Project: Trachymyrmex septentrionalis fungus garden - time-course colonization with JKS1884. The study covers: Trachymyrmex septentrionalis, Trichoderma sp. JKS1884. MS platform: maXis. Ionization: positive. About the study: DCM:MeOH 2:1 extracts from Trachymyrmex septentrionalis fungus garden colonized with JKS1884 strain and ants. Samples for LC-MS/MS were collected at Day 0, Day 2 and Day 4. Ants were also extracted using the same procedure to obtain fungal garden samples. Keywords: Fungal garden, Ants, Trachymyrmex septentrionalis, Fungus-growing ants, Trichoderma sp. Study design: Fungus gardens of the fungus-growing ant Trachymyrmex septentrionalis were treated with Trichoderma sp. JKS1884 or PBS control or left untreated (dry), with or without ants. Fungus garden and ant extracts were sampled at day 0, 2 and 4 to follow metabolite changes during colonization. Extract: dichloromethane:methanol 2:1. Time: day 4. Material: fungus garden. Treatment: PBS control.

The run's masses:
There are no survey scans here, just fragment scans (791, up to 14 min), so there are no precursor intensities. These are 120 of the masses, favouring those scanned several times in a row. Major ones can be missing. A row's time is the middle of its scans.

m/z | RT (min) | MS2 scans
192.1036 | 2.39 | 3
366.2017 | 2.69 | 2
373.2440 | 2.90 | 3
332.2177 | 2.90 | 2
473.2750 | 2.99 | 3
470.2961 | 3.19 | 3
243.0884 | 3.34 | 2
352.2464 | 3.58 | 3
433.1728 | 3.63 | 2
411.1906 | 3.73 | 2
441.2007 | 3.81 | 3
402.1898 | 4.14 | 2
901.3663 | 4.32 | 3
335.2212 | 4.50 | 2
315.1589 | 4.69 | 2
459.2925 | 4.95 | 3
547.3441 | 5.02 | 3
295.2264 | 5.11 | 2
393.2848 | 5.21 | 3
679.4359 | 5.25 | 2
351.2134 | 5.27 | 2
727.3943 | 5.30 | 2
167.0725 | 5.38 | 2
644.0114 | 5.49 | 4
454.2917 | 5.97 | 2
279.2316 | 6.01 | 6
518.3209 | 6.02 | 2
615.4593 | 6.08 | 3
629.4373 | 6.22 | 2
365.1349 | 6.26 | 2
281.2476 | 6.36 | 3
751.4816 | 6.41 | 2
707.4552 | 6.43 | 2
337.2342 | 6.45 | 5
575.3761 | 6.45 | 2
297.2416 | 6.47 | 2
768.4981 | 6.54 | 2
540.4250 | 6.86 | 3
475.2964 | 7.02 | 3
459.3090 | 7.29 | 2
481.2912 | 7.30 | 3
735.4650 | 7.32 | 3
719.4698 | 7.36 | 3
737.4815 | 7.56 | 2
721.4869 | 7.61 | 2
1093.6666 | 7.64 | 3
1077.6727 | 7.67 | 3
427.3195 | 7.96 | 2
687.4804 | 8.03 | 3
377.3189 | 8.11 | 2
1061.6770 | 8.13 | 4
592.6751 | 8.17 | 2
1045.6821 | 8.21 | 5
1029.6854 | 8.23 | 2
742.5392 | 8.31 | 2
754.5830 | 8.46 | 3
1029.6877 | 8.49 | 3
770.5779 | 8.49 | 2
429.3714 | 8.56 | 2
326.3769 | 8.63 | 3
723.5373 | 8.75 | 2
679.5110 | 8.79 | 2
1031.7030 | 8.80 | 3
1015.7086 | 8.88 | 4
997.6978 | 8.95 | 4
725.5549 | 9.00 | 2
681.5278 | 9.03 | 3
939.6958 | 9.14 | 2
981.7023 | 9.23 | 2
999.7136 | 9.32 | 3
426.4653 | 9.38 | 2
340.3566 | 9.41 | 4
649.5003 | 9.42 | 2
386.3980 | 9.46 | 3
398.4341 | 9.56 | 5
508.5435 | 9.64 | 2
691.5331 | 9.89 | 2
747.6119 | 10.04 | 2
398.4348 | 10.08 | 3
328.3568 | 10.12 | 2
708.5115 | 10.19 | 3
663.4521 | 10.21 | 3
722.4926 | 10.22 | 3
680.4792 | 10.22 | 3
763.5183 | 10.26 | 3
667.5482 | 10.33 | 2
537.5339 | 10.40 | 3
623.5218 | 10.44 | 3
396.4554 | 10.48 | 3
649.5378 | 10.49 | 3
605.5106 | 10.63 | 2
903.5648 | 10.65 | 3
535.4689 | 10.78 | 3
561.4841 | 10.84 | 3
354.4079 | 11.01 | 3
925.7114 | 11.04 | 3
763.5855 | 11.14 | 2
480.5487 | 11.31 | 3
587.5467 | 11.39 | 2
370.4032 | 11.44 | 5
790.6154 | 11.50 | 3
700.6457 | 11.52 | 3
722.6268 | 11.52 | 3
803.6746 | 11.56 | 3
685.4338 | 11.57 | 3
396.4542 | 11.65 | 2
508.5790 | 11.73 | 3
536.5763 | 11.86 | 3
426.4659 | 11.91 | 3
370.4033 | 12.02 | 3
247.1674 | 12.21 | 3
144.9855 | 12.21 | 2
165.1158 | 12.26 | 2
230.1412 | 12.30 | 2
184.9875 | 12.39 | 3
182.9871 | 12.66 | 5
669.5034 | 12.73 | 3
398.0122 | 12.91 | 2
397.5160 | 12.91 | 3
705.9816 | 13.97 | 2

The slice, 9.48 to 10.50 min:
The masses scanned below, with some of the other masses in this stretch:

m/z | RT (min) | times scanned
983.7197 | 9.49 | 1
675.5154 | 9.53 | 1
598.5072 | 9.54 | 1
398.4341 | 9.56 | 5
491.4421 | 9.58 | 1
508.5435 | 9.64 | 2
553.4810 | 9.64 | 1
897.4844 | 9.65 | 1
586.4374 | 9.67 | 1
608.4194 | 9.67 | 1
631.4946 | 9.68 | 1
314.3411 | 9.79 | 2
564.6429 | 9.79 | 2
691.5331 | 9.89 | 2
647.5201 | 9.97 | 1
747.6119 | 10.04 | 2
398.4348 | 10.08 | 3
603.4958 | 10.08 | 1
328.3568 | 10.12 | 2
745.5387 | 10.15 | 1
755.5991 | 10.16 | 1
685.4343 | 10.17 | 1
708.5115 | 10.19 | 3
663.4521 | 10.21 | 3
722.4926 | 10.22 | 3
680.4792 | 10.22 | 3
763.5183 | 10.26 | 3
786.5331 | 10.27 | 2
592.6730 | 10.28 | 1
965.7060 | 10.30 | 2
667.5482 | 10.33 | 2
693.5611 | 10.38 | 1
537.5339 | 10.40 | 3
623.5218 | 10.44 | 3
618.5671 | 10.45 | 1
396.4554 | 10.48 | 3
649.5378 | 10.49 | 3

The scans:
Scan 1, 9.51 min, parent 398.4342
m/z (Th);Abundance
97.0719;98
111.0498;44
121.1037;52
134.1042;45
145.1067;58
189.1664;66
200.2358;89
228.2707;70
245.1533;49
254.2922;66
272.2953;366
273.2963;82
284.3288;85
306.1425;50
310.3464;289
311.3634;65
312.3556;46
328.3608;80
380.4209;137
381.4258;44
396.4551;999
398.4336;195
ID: Best ion formula, uncertain: C26H56NO+.

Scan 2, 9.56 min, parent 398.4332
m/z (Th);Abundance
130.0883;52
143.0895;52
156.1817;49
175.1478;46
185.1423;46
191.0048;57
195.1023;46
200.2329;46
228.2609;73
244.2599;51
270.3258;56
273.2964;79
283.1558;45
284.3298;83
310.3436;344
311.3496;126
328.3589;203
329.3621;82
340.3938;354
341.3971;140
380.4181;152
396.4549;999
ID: Best ion formula, uncertain: C26H56NO+. A better scan would help confirm this. Much of the strong signal is not assigned to this ion.

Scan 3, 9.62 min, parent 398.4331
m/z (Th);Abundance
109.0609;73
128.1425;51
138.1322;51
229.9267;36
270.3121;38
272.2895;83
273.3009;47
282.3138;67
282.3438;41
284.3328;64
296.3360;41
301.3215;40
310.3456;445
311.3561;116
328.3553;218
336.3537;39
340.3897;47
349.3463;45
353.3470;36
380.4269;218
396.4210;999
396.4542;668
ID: Best ion formula, uncertain: C26H56NO+. A better scan would help confirm this.

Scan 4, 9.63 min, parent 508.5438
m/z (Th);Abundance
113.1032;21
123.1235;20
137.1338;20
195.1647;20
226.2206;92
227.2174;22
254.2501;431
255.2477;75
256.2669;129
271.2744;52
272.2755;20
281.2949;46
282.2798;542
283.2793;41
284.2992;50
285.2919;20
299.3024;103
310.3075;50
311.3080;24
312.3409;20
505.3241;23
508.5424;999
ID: Formula candidates: C34H70NO+ 0.19.

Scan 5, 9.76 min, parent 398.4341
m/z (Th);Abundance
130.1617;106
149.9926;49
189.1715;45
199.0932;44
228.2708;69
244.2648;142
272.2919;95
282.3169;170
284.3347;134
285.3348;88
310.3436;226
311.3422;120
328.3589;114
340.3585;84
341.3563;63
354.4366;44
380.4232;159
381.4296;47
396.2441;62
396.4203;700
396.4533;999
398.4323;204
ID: Best ion formula, uncertain: C26H56NO+. A better scan would help confirm this.

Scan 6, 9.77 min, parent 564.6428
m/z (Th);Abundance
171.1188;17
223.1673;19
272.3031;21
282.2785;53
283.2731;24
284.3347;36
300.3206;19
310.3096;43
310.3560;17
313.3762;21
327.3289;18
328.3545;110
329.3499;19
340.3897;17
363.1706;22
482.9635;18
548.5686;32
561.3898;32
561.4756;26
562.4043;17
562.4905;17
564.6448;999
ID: Best ion formula, uncertain: C39H82N+.

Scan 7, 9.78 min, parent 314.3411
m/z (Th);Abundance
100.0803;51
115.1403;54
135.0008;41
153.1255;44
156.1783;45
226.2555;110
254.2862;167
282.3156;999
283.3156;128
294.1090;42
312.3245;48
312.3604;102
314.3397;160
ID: Best ion formula, uncertain: C20H44NO+. A better scan would help confirm this. Estimated probability 0.78.
Fragment ions: 226.2555 C15H32N+ (loss of C5H12O); 254.2862 C17H36N+ (loss of C3H8O); 282.3156 C19H40N+ (loss of CH4O); 314.3397 C20H44NO+ precursor

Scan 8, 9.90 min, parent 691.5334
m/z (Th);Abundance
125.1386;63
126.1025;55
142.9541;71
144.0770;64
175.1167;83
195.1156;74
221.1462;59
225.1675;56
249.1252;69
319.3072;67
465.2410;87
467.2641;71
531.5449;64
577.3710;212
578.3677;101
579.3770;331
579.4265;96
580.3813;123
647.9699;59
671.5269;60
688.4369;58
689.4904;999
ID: Small ions: 144.0770 C5H10N3O2+, 126.1025 C6H12N3+.

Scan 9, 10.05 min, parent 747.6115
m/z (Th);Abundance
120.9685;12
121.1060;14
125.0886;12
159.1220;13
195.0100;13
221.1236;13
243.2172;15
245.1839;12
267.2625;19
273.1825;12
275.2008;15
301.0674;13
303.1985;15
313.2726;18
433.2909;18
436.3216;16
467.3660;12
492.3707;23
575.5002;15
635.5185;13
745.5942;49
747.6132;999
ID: Best ion formula, uncertain: C44H84NaO7+. This ion alone may not settle the call.

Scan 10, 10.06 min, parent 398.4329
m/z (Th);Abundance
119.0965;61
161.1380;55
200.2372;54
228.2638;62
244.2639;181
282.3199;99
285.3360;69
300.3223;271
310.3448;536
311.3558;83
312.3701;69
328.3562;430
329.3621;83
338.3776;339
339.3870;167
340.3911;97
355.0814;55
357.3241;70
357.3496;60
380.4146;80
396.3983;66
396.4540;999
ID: Best ion formula, uncertain: C26H56NO+. A better scan would help confirm this.

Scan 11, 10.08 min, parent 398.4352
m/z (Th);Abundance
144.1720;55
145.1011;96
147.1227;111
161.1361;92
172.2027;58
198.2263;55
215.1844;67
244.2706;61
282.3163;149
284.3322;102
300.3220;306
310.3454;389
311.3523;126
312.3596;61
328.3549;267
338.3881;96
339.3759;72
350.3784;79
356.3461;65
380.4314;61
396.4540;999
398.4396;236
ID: Best ion formula, uncertain: C26H56NO+.

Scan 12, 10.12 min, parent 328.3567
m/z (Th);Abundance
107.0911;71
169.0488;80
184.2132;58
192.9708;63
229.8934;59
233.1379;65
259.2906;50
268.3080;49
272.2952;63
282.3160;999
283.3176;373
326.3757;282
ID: Ion C21H46NO+, likely [M+H]+ of C21H45NO; structure open. A better scan would help confirm this. Estimated probability 0.84.
Fragment ions: 272.2952 C17H38NO+ (loss of C4H8); 282.3160 C19H40N+ (loss of C2H6O)

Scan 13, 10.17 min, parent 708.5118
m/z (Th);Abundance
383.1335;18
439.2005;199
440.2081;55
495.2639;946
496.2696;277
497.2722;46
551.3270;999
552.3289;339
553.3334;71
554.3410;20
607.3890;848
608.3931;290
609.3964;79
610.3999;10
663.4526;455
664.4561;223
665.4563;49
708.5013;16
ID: Formula candidates: C37H75NO9P+ 0.14.

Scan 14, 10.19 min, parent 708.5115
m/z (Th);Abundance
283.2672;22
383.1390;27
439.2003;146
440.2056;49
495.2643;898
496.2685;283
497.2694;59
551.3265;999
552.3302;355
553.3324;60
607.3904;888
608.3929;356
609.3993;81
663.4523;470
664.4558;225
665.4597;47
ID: Formula candidates: C37H75NO9P+ 0.13.

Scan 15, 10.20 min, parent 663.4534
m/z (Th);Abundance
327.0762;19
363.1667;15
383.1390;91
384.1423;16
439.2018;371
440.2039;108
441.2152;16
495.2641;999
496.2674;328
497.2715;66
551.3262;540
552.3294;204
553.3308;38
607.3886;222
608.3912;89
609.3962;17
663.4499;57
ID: Best ion formula, uncertain: C42H64O4P+. This ion alone may not settle the call.

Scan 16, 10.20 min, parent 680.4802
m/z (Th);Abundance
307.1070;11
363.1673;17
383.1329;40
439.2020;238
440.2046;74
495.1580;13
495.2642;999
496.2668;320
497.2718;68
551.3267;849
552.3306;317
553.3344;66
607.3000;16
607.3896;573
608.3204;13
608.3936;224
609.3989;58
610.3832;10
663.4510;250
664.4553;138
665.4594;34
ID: Best ion formula, uncertain: C42H67NO4P+. A better scan would help confirm this.

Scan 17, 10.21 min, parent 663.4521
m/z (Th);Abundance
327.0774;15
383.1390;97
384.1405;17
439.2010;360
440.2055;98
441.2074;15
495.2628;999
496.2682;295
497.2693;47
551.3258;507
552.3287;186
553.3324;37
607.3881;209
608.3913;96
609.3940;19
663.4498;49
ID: Best ion formula, uncertain: C42H64O4P+. This ion alone may not settle the call.

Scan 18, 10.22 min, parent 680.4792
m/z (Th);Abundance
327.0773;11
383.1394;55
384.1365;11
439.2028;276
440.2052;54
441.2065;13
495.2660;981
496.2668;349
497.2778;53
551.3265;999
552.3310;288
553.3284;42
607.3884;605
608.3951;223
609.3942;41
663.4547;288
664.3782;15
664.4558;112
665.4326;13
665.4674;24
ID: Best ion formula, uncertain: C42H67NO4P+.

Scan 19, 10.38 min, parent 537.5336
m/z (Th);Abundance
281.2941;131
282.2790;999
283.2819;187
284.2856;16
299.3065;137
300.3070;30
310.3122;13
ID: Tentatively N-[2-(hexadecanoylamino)ethyl]hexadecanamide, CCCCCCCCCCCCCCCC(=O)NCCNC(=O)CCCCCCCCCCCCCCC or a related isomer (C34H68N2O2, [M+H]+). Estimated probability 0.68. Likely class: Fatty Acyls.
Fragment ions: 282.2790 C18H36NO+; 299.3065 C18H39N2O+

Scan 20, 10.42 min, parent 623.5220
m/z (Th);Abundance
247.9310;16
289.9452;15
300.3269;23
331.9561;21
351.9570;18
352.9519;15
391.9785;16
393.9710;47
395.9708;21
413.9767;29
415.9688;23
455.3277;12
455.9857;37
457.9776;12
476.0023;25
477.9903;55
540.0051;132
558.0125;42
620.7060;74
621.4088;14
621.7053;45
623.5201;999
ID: Likely inorganic or metal-containing ion. Estimated probability 0.80.

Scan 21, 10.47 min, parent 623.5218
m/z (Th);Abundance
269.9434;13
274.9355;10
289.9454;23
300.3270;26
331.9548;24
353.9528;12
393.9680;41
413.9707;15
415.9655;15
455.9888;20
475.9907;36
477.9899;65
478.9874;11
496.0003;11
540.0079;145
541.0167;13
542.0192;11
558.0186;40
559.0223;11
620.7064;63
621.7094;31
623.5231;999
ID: Likely inorganic or metal-containing ion. Estimated probability 0.80.

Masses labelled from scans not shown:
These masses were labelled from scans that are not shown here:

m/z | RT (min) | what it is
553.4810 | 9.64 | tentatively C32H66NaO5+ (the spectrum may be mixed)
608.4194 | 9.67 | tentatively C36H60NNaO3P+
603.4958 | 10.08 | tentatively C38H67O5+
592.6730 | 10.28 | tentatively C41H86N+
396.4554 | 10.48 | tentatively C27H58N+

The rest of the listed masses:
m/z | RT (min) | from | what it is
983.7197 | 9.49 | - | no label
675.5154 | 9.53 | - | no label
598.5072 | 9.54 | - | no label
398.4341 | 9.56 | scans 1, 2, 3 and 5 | tentatively C26H56NO+
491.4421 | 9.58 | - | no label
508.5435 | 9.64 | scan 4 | no label
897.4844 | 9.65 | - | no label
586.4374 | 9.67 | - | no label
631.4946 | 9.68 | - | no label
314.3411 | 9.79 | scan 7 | tentatively C20H44NO+
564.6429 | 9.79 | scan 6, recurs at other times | tentatively C39H82N+ (perhaps background, or a peak's tail)
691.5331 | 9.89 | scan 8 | no label
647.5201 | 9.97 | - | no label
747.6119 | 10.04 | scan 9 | tentatively C44H84NaO7+
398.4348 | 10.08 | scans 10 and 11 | tentatively C26H56NO+
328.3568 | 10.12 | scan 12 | probably C21H45NO [M+H]+
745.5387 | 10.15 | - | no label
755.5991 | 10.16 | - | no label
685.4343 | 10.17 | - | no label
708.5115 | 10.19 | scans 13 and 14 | no label
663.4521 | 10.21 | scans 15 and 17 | tentatively C42H64O4P+
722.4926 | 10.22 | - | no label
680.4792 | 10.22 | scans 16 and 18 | tentatively C42H67NO4P+
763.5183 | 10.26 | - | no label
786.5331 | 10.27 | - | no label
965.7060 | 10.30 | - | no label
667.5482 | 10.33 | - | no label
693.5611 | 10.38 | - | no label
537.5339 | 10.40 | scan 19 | tentatively N-[2-(hexadecanoylamino)ethyl]hexadecanamide or an isomer, C34H68N2O2 [M+H]+, usually a lab contaminant
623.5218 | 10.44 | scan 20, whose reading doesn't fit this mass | no label
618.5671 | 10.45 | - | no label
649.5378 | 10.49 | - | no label